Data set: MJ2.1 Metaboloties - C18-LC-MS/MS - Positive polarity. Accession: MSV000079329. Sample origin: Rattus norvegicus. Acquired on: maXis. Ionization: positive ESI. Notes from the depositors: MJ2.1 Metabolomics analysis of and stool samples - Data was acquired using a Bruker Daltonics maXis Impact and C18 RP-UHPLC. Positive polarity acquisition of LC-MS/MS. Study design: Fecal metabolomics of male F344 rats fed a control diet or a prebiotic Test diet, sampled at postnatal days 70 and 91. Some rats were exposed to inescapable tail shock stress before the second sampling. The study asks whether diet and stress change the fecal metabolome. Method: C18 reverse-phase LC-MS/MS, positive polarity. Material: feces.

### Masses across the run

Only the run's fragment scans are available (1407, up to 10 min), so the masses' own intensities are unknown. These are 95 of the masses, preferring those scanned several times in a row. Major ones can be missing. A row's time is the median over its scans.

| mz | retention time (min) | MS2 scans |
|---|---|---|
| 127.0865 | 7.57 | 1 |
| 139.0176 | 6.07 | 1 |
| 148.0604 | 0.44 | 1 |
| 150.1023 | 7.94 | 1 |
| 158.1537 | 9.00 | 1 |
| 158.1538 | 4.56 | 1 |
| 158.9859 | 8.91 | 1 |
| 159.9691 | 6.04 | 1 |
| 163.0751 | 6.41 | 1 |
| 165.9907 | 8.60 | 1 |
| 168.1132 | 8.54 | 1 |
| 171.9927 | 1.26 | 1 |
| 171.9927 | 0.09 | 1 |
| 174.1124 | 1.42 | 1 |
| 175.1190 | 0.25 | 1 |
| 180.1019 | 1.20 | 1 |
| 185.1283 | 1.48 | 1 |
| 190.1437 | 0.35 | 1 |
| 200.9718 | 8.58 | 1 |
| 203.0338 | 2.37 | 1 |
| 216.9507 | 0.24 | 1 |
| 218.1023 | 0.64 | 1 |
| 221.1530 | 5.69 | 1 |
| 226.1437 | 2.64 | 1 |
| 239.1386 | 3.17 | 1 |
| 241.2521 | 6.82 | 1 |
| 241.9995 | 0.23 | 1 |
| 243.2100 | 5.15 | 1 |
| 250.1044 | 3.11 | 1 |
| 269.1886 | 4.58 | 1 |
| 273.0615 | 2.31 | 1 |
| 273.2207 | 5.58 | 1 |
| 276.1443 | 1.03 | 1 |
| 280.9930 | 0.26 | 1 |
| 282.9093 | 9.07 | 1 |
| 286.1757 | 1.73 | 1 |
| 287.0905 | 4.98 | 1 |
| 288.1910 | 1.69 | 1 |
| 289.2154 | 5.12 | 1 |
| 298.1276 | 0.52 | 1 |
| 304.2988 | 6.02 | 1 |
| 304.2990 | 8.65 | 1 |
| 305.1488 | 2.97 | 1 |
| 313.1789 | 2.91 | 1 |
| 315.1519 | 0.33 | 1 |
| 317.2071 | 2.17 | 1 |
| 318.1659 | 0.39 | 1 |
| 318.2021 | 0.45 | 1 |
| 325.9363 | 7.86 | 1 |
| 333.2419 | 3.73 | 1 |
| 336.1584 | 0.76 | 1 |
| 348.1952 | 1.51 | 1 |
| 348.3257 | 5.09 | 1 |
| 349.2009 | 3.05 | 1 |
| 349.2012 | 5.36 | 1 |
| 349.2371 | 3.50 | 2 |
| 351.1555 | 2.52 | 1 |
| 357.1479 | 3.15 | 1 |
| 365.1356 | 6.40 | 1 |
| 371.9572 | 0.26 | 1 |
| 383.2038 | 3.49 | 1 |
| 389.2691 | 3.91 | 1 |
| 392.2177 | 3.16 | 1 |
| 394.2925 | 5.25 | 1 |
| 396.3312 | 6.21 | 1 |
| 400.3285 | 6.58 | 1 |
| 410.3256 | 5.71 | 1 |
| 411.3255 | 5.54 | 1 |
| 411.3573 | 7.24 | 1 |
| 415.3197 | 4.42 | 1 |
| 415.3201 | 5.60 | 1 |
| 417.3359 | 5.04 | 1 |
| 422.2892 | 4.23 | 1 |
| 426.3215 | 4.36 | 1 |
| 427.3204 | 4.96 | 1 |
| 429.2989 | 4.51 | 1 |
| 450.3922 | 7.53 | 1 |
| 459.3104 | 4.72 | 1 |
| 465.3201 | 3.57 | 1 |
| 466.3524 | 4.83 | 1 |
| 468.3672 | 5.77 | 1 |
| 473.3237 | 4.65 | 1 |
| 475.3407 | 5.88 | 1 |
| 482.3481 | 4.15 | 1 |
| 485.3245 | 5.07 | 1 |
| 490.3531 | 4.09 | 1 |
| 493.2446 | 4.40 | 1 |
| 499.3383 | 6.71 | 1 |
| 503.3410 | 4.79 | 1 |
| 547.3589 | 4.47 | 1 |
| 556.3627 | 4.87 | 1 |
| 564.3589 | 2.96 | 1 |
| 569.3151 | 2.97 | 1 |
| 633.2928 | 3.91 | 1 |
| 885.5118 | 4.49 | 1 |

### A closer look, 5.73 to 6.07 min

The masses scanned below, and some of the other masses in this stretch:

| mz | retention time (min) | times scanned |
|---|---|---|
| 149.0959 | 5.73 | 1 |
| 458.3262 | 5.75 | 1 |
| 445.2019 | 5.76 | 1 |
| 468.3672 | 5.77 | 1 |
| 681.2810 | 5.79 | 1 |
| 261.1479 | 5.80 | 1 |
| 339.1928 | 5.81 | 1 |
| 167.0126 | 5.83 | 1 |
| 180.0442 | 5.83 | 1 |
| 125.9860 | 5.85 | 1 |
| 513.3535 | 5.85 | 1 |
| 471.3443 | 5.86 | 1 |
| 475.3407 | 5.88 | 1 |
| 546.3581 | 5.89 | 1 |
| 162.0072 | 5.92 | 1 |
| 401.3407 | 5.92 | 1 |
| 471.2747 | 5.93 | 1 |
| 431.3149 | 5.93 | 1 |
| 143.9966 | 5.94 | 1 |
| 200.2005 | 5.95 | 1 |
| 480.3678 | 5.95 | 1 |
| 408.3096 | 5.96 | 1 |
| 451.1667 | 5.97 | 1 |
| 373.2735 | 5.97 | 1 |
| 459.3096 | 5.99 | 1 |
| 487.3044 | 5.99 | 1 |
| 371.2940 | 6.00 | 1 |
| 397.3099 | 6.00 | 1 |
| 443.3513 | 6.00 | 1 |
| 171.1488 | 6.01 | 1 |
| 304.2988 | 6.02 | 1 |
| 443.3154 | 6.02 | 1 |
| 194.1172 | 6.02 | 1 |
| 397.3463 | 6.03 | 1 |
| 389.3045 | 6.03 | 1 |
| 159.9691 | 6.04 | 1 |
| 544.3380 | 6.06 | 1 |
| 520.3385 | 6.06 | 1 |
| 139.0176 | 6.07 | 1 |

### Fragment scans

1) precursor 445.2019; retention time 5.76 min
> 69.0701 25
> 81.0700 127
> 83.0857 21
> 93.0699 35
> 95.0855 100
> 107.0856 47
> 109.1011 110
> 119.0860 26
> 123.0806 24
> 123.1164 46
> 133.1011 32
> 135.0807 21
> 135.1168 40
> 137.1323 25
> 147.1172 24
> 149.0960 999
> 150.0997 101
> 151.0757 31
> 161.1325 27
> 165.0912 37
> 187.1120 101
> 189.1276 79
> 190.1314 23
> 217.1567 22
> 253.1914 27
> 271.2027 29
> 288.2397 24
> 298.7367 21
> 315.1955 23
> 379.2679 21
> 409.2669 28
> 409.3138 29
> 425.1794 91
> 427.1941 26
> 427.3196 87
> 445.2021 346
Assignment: Ranked ion formulas (unconfirmed): C16H33N2O12+ 0.68. Top candidate: [M+H]+ of C16H32N2O12. If C16H33N2O12+: assigned ions: 189.1276 C13H17O+, 187.1120 C13H15O+, 149.0960 C10H13O+, 123.1164 C9H15+, 109.1011 C8H13+, 107.0856 C8H11+, 95.0855 C7H11+, 81.0700 C6H9+.

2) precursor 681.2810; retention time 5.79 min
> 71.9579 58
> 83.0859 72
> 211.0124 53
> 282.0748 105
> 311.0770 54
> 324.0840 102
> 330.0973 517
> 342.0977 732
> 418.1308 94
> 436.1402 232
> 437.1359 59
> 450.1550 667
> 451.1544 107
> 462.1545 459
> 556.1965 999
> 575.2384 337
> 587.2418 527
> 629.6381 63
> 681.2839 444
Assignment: Tentative composition C39H41N2O9+. Estimated probability 0.66.
Peak assignments: 681.2839 C39H41N2O9+ (precursor); 587.2418 C38H35O6+ (loss of CH6N2O3); 575.2384 C32H35N2O8+ (loss of C7H6O); 556.1965 C32H30NO8+ (loss of C7H11NO); 462.1545 C26H24NO7+; 451.1544 C29H23O5+; 450.1550 C25H24NO7+; 437.1359 C23H21N2O7+; 436.1402 C24H22NO7+; 342.0977 C18H16NO6+; 330.0973 C17H16NO6+; 324.0840 C15H16O8+•; 311.0770 C14H15O8+; 282.0748 C16H12NO4+; 83.0859 C6H11+

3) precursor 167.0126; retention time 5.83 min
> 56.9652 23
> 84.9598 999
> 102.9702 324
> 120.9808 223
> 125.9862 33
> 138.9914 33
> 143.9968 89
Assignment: Likely inorganic or metal-containing ion. Estimated probability 0.80.

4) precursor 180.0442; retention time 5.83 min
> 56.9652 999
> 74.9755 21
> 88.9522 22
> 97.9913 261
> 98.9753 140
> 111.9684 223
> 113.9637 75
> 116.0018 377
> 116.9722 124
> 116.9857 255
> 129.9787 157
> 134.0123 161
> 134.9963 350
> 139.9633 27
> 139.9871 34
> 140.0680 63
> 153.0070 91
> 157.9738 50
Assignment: Likely calcium adduct ion: CaC6H10N3O+. Estimated probability 0.52.

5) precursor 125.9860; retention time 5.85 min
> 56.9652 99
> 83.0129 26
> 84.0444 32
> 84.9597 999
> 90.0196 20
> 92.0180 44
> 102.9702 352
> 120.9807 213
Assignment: Likely calcium adduct ion: CaC3H4NO2+. Estimated probability 0.65.

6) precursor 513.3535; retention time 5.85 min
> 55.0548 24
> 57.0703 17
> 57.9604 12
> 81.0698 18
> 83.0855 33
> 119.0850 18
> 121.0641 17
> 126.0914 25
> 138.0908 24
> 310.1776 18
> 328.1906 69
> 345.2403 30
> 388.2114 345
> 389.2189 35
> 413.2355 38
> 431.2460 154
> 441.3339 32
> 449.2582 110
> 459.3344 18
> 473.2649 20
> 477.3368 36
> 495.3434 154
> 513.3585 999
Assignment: Mass differences fit H2O to 495.3434. Low-mass fragments fit 126.0914 C7H12NO+, 119.0850 C9H11+, 83.0855 C6H11+, 81.0698 C6H9+, 55.0548 C4H7+.

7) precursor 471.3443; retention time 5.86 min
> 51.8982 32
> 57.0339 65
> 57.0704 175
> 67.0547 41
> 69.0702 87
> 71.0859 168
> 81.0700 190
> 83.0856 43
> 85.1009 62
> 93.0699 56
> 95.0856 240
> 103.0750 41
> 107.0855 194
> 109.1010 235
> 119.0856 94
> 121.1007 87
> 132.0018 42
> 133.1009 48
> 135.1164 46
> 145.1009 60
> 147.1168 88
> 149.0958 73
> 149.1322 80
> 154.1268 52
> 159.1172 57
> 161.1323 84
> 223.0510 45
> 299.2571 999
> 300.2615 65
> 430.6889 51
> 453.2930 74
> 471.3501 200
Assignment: Tentative composition C30H47O4+. Estimated probability 0.66.
Peak assignments: 471.3501 C30H47O4+ (precursor); 299.2571 C18H35O3+ (loss of C12H12O); 161.1323 C12H17+; 159.1172 C12H15+; 149.1322 C11H17+; 149.0958 C10H13O+; 147.1168 C11H15+; 145.1009 C11H13+; 135.1164 C10H15+; 133.1009 C10H13+; 121.1007 C9H13+; 119.0856 C9H11+; 109.1010 C8H13+; 107.0855 C8H11+; 103.0750 C5H11O2+; 95.0856 C7H11+; 93.0699 C7H9+; 85.1009 C6H13+; 83.0856 C6H11+; 81.0700 C6H9+; 71.0859 C5H11+; 69.0702 C5H9+; 67.0547 C5H7+; 57.0704 C4H9+; 57.0339 C3H5O+

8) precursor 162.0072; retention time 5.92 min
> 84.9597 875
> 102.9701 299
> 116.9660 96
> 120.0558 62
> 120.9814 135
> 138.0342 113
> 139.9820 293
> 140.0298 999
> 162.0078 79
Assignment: Likely inorganic or metal-containing ion. Estimated probability 0.80.

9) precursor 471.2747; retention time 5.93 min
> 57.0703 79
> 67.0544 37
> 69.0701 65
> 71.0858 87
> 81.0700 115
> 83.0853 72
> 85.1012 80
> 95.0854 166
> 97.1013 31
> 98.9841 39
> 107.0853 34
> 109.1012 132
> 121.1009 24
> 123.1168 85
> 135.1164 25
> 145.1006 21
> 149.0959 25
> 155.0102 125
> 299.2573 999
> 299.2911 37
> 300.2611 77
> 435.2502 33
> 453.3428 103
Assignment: Low-mass fragments fit 123.1168 C9H15+, 109.1012 C8H13+, 95.0854 C7H11+, 85.1012 C6H13+, 83.0853 C6H11+, 81.0700 C6H9+, 71.0858 C5H11+, 69.0701 C5H9+, 57.0703 C4H9+.

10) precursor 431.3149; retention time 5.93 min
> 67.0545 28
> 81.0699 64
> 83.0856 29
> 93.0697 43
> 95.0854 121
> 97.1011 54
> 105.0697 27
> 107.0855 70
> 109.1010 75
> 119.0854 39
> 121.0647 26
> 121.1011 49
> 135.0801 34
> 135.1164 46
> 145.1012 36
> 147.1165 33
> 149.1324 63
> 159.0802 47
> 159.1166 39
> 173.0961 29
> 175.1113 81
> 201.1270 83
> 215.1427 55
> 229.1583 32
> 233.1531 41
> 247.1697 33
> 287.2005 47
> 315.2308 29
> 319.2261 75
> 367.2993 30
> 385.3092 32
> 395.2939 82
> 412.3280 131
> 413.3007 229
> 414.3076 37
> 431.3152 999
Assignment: The ion is C27H43O4+. Estimated probability 0.99.
Peak assignments: 431.3152 C27H43O4+ (precursor); 395.2939 C27H39O2+ (loss of 2 H2O); 385.3092 C26H41O2+ (loss of CH2O2); 367.2993 C26H39O+ (loss of CH2O2 + H2O); 319.2261 C20H31O3+ (loss of C7H12O); 315.2308 C21H31O2+ (loss of C6H12O2); 287.2005 C19H27O2+ (loss of C8H16O2); 247.1697 C16H23O2+ (loss of C11H20O2); 233.1531 C15H21O2+ (loss of C12H22O2); 229.1583 C16H21O+; 215.1427 C15H19O+; 201.1270 C14H17O+; 175.1113 C12H15O+; 173.0961 C12H13O+; 159.1166 C12H15+; 159.0802 C11H11O+; 149.1324 C11H17+; 147.1165 C11H15+; 145.1012 C11H13+; 135.1164 C10H15+; 135.0801 C9H11O+; 121.1011 C9H13+; 121.0647 C8H9O+; 119.0854 C9H11+; 109.1010 C8H13+; 107.0855 C8H11+; 105.0697 C8H9+; 97.1011 C7H13+; 95.0854 C7H11+; 93.0697 C7H9+; 83.0856 C6H11+; 81.0699 C6H9+; 67.0545 C5H7+

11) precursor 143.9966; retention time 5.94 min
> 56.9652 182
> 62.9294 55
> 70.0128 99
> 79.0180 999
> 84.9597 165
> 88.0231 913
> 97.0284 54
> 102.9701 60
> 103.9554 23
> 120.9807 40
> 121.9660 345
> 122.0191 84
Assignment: Low-mass fragments fit 97.0284 C5H5O2+, 79.0180 C5H3O+.

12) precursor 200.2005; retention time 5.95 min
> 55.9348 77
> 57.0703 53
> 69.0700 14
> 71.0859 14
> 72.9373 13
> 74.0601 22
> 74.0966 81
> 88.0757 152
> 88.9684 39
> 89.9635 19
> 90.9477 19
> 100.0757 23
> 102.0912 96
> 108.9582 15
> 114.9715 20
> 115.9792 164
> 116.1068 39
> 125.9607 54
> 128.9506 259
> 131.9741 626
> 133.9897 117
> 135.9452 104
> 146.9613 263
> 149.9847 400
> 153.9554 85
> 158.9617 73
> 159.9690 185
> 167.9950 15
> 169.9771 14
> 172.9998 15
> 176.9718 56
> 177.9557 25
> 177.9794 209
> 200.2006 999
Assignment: The ion is C12H26NO+. This scan alone may not settle the call. Much of the strong signal is not assigned to this ion.

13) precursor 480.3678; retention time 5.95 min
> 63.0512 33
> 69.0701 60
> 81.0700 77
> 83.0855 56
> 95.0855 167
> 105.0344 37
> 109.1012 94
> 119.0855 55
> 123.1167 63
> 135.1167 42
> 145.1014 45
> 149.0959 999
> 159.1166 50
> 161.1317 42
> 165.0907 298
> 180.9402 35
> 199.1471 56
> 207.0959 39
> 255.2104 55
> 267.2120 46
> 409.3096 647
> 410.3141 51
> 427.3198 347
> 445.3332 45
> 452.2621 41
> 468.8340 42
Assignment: Likely formula C28H46O5 ([M+NH4]+, ion C28H50NO5+). Estimated probability 0.84.
Peak assignments: 445.3332 C28H45O4+ (loss of H2O + NH3); 427.3198 C28H43O3+ (loss of 2 H2O + NH3); 409.3096 C28H41O2+; 255.2104 C19H27+; 199.1471 C15H19+; 165.0907 C10H13O2+; 161.1317 C12H17+; 159.1166 C12H15+; 149.0959 C10H13O+; 145.1014 C11H13+; 135.1167 C10H15+; 123.1167 C9H15+; 119.0855 C9H11+; 109.1012 C8H13+; 95.0855 C7H11+; 83.0855 C6H11+; 81.0700 C6H9+; 69.0701 C5H9+

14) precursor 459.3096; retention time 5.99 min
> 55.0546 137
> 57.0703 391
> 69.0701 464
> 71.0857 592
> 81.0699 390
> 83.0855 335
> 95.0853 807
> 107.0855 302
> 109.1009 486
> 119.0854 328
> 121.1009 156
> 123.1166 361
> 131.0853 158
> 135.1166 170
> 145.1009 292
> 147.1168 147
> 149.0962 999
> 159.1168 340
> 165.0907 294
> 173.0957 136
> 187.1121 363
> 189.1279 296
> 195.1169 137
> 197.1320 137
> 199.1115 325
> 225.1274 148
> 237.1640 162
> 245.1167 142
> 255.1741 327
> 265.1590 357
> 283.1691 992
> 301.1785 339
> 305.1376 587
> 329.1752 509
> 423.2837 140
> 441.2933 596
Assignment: Tentative composition C28H43O5+. Estimated probability 0.50.
Peak assignments: 329.1752 C20H25O4+ (loss of C8H18O); 305.1376 C17H21O5+ (loss of C11H22); 301.1785 C19H25O3+ (loss of C9H18O2); 283.1691 C19H23O2+ (loss of C9H20O3); 255.1741 C18H23O+; 245.1167 C15H17O3+; 237.1640 C18H21+; 225.1274 C16H17O+; 199.1115 C14H15O+; 197.1320 C15H17+; 195.1169 C15H15+; 189.1279 C13H17O+; 187.1121 C13H15O+; 173.0957 C12H13O+; 165.0907 C10H13O2+; 159.1168 C12H15+; 149.0962 C10H13O+; 147.1168 C11H15+; 145.1009 C11H13+; 135.1166 C10H15+; 131.0853 C10H11+; 123.1166 C9H15+; 121.1009 C9H13+; 119.0854 C9H11+; 109.1009 C8H13+; 107.0855 C8H11+; 95.0853 C7H11+; 83.0855 C6H11+; 81.0699 C6H9+; 71.0857 C5H11+; 69.0701 C5H9+; 57.0703 C4H9+; 55.0546 C4H7+

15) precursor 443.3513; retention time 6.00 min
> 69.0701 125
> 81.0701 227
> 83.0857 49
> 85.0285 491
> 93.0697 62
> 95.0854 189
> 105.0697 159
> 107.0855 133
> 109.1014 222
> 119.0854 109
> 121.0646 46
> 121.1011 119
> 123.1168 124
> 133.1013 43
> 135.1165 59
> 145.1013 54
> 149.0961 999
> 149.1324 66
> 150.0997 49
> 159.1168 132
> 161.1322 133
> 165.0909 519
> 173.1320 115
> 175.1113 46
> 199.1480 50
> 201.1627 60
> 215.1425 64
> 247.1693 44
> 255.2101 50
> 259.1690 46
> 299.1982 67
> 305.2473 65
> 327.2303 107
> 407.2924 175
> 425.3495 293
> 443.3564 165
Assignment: Likely formula C29H46O3 ([M+H]+, ion C29H47O3+). Estimated probability 0.74.
Peak assignments: 443.3564 C29H47O3+ (precursor); 327.2303 C22H31O2+ (loss of C7H16O); 305.2473 C20H33O2+ (loss of C9H14O); 259.1690 C17H23O2+ (loss of C12H24O); 255.2101 C19H27+ (loss of C10H20O3); 247.1693 C16H23O2+ (loss of C13H24O); 215.1425 C15H19O+; 201.1627 C15H21+; 199.1480 C15H19+; 175.1113 C12H15O+; 173.1320 C13H17+; 165.0909 C10H13O2+; 161.1322 C12H17+; 159.1168 C12H15+; 149.1324 C11H17+; 149.0961 C10H13O+; 145.1013 C11H13+; 135.1165 C10H15+; 133.1013 C10H13+; 123.1168 C9H15+; 121.1011 C9H13+; 121.0646 C8H9O+; 119.0854 C9H11+; 109.1014 C8H13+; 107.0855 C8H11+; 105.0697 C8H9+; 95.0854 C7H11+; 93.0697 C7H9+; 85.0285 C4H5O2+; 83.0857 C6H11+; 81.0701 C6H9+; 69.0701 C5H9+

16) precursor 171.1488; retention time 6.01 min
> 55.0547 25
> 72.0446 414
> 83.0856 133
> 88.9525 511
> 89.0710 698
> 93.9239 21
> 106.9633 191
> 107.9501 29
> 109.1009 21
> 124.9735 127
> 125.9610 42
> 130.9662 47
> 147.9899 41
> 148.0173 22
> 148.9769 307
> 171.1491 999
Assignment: Likely formula C9H18N2O ([M+H]+, ion C9H19N2O+). Estimated probability 0.86.
Possible structures for C9H18N2O [M+H]+ (probability): 3-Cyclohexyl-1,1-dimethylurea, CN(C)C(=O)NC1CCCCC1 (31%); 1-Cyclohexyl-3-ethylurea, CCNC(=O)NC1CCCCC1 (4%); none of these (65%)
Peak assignments: 171.1491 C9H19N2O+ (precursor); 89.0710 C3H9N2O+ (loss of C6H10); 83.0856 C6H11+ (loss of C3H8N2O); 72.0446 C3H6NO+ (loss of C6H13N)

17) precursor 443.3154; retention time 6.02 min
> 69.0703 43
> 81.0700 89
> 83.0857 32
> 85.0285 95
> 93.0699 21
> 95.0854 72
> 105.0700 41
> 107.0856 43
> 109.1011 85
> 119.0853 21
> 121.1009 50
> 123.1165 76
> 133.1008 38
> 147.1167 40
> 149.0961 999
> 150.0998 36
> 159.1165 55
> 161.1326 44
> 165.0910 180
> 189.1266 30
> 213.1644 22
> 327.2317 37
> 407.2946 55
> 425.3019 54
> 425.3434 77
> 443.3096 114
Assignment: Tentative composition C26H44NaO4+. Estimated probability 0.51.
Peak assignments: 443.3096 C26H44NaO4+ (precursor); 425.3019 C26H42NaO3+ (loss of H2O); 165.0910 C10H13O2+; 161.1326 C12H17+; 159.1165 C12H15+; 149.0961 C10H13O+; 147.1167 C11H15+; 123.1165 C9H15+; 121.1009 C9H13+; 109.1011 C8H13+; 107.0856 C8H11+; 105.0700 C8H9+; 95.0854 C7H11+; 85.0285 C4H5O2+; 81.0700 C6H9+; 69.0703 C5H9+

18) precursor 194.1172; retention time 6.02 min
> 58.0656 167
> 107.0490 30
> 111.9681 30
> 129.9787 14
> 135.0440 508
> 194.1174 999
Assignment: Tentatively (4-carboxyphenyl)methyl-trimethylazanium, C[N+](C)(C)Cc1ccc(C(=O)O)cc1 (C11H16NO2, [M]+). Estimated probability 0.58.
Possible structures for C11H16NO2 [M]+ (probability): (4-carboxyphenyl)methyl-trimethylazanium, C[N+](C)(C)Cc1ccc(C(=O)O)cc1 (58%); (3-carboxyphenyl)methyl-trimethylazanium, C[N+](C)(C)Cc1cccc(C(=O)O)c1 (6%); none of these (36%)
Peak assignments: 194.1174 C11H16NO2+ (precursor); 135.0440 C8H7O2+ (loss of C3H9N); 107.0490 C7H7O+ (loss of C4H9NO); 58.0656 C3H8N+ (loss of C8H8O2)

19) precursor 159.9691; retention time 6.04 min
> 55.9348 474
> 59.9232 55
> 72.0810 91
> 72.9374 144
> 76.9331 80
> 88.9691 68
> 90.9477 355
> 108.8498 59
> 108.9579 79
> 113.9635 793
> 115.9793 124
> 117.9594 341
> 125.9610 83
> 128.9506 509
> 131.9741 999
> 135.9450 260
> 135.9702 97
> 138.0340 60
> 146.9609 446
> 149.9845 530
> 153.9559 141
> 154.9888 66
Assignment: Likely inorganic or metal-containing ion. Estimated probability 0.80.

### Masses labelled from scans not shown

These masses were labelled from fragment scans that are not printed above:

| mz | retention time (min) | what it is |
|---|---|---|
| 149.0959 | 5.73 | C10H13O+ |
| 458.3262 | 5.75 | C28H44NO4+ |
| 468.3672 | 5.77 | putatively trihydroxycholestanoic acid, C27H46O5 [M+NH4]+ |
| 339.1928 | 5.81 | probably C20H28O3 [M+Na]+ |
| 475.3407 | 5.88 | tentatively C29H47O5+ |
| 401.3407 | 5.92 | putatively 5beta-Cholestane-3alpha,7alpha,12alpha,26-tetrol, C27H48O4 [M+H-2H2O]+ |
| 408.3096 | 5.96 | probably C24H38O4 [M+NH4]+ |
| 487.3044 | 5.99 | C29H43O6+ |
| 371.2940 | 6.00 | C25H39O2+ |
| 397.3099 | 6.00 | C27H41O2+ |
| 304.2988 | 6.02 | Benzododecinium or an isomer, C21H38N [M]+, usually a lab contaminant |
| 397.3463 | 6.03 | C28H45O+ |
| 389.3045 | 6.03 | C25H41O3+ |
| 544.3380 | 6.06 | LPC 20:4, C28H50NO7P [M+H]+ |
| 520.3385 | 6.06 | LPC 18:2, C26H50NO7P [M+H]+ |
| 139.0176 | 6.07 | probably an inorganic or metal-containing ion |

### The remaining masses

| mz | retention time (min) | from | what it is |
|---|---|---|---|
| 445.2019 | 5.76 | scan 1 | unknown |
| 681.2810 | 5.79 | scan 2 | tentatively C39H41N2O9+ |
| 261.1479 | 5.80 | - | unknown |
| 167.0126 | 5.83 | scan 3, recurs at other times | probably an inorganic or metal-containing ion (perhaps background, or a peak's tail) |
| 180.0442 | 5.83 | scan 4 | probably a calcium adduct ion |
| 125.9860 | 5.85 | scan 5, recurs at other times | probably a calcium adduct ion (perhaps background, or a peak's tail) |
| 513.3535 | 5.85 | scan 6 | unknown |
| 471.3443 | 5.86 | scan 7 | tentatively C30H47O4+ |
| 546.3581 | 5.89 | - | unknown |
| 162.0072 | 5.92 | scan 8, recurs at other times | probably an inorganic or metal-containing ion (perhaps background, or a peak's tail) |
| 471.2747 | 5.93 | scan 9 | unknown |
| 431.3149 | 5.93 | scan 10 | C27H43O4+ |
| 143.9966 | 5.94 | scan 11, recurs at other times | unknown (perhaps background, or a peak's tail) |
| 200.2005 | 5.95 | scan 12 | probably C12H26NO+ (the spectrum may be mixed) |
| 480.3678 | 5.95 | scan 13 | probably C28H46O5 [M+NH4]+ |
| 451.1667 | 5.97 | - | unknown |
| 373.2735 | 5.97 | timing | probably [M+H-H2O]+ of the molecule that gives 408.3096 (C24H38O4) |
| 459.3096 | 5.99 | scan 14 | tentatively C28H43O5+ |
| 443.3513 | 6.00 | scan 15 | probably C29H46O3 [M+H]+ |
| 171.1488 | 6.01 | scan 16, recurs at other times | probably C9H18N2O [M+H]+ (perhaps background, or a peak's tail) |
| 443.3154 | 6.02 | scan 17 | tentatively C26H44NaO4+ |
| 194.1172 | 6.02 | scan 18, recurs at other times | tentatively (4-carboxyphenyl)methyl-trimethylazanium, C11H16NO2 [M]+, usually a lab contaminant (perhaps background, or a peak's tail) |
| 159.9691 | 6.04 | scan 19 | probably an inorganic or metal-containing ion |

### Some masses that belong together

- At 5.96 min, 2 masses probably come from one molecule, C24H38O4: 408.3096 [M+NH4]+ and 373.2735 [M+H-H2O]+.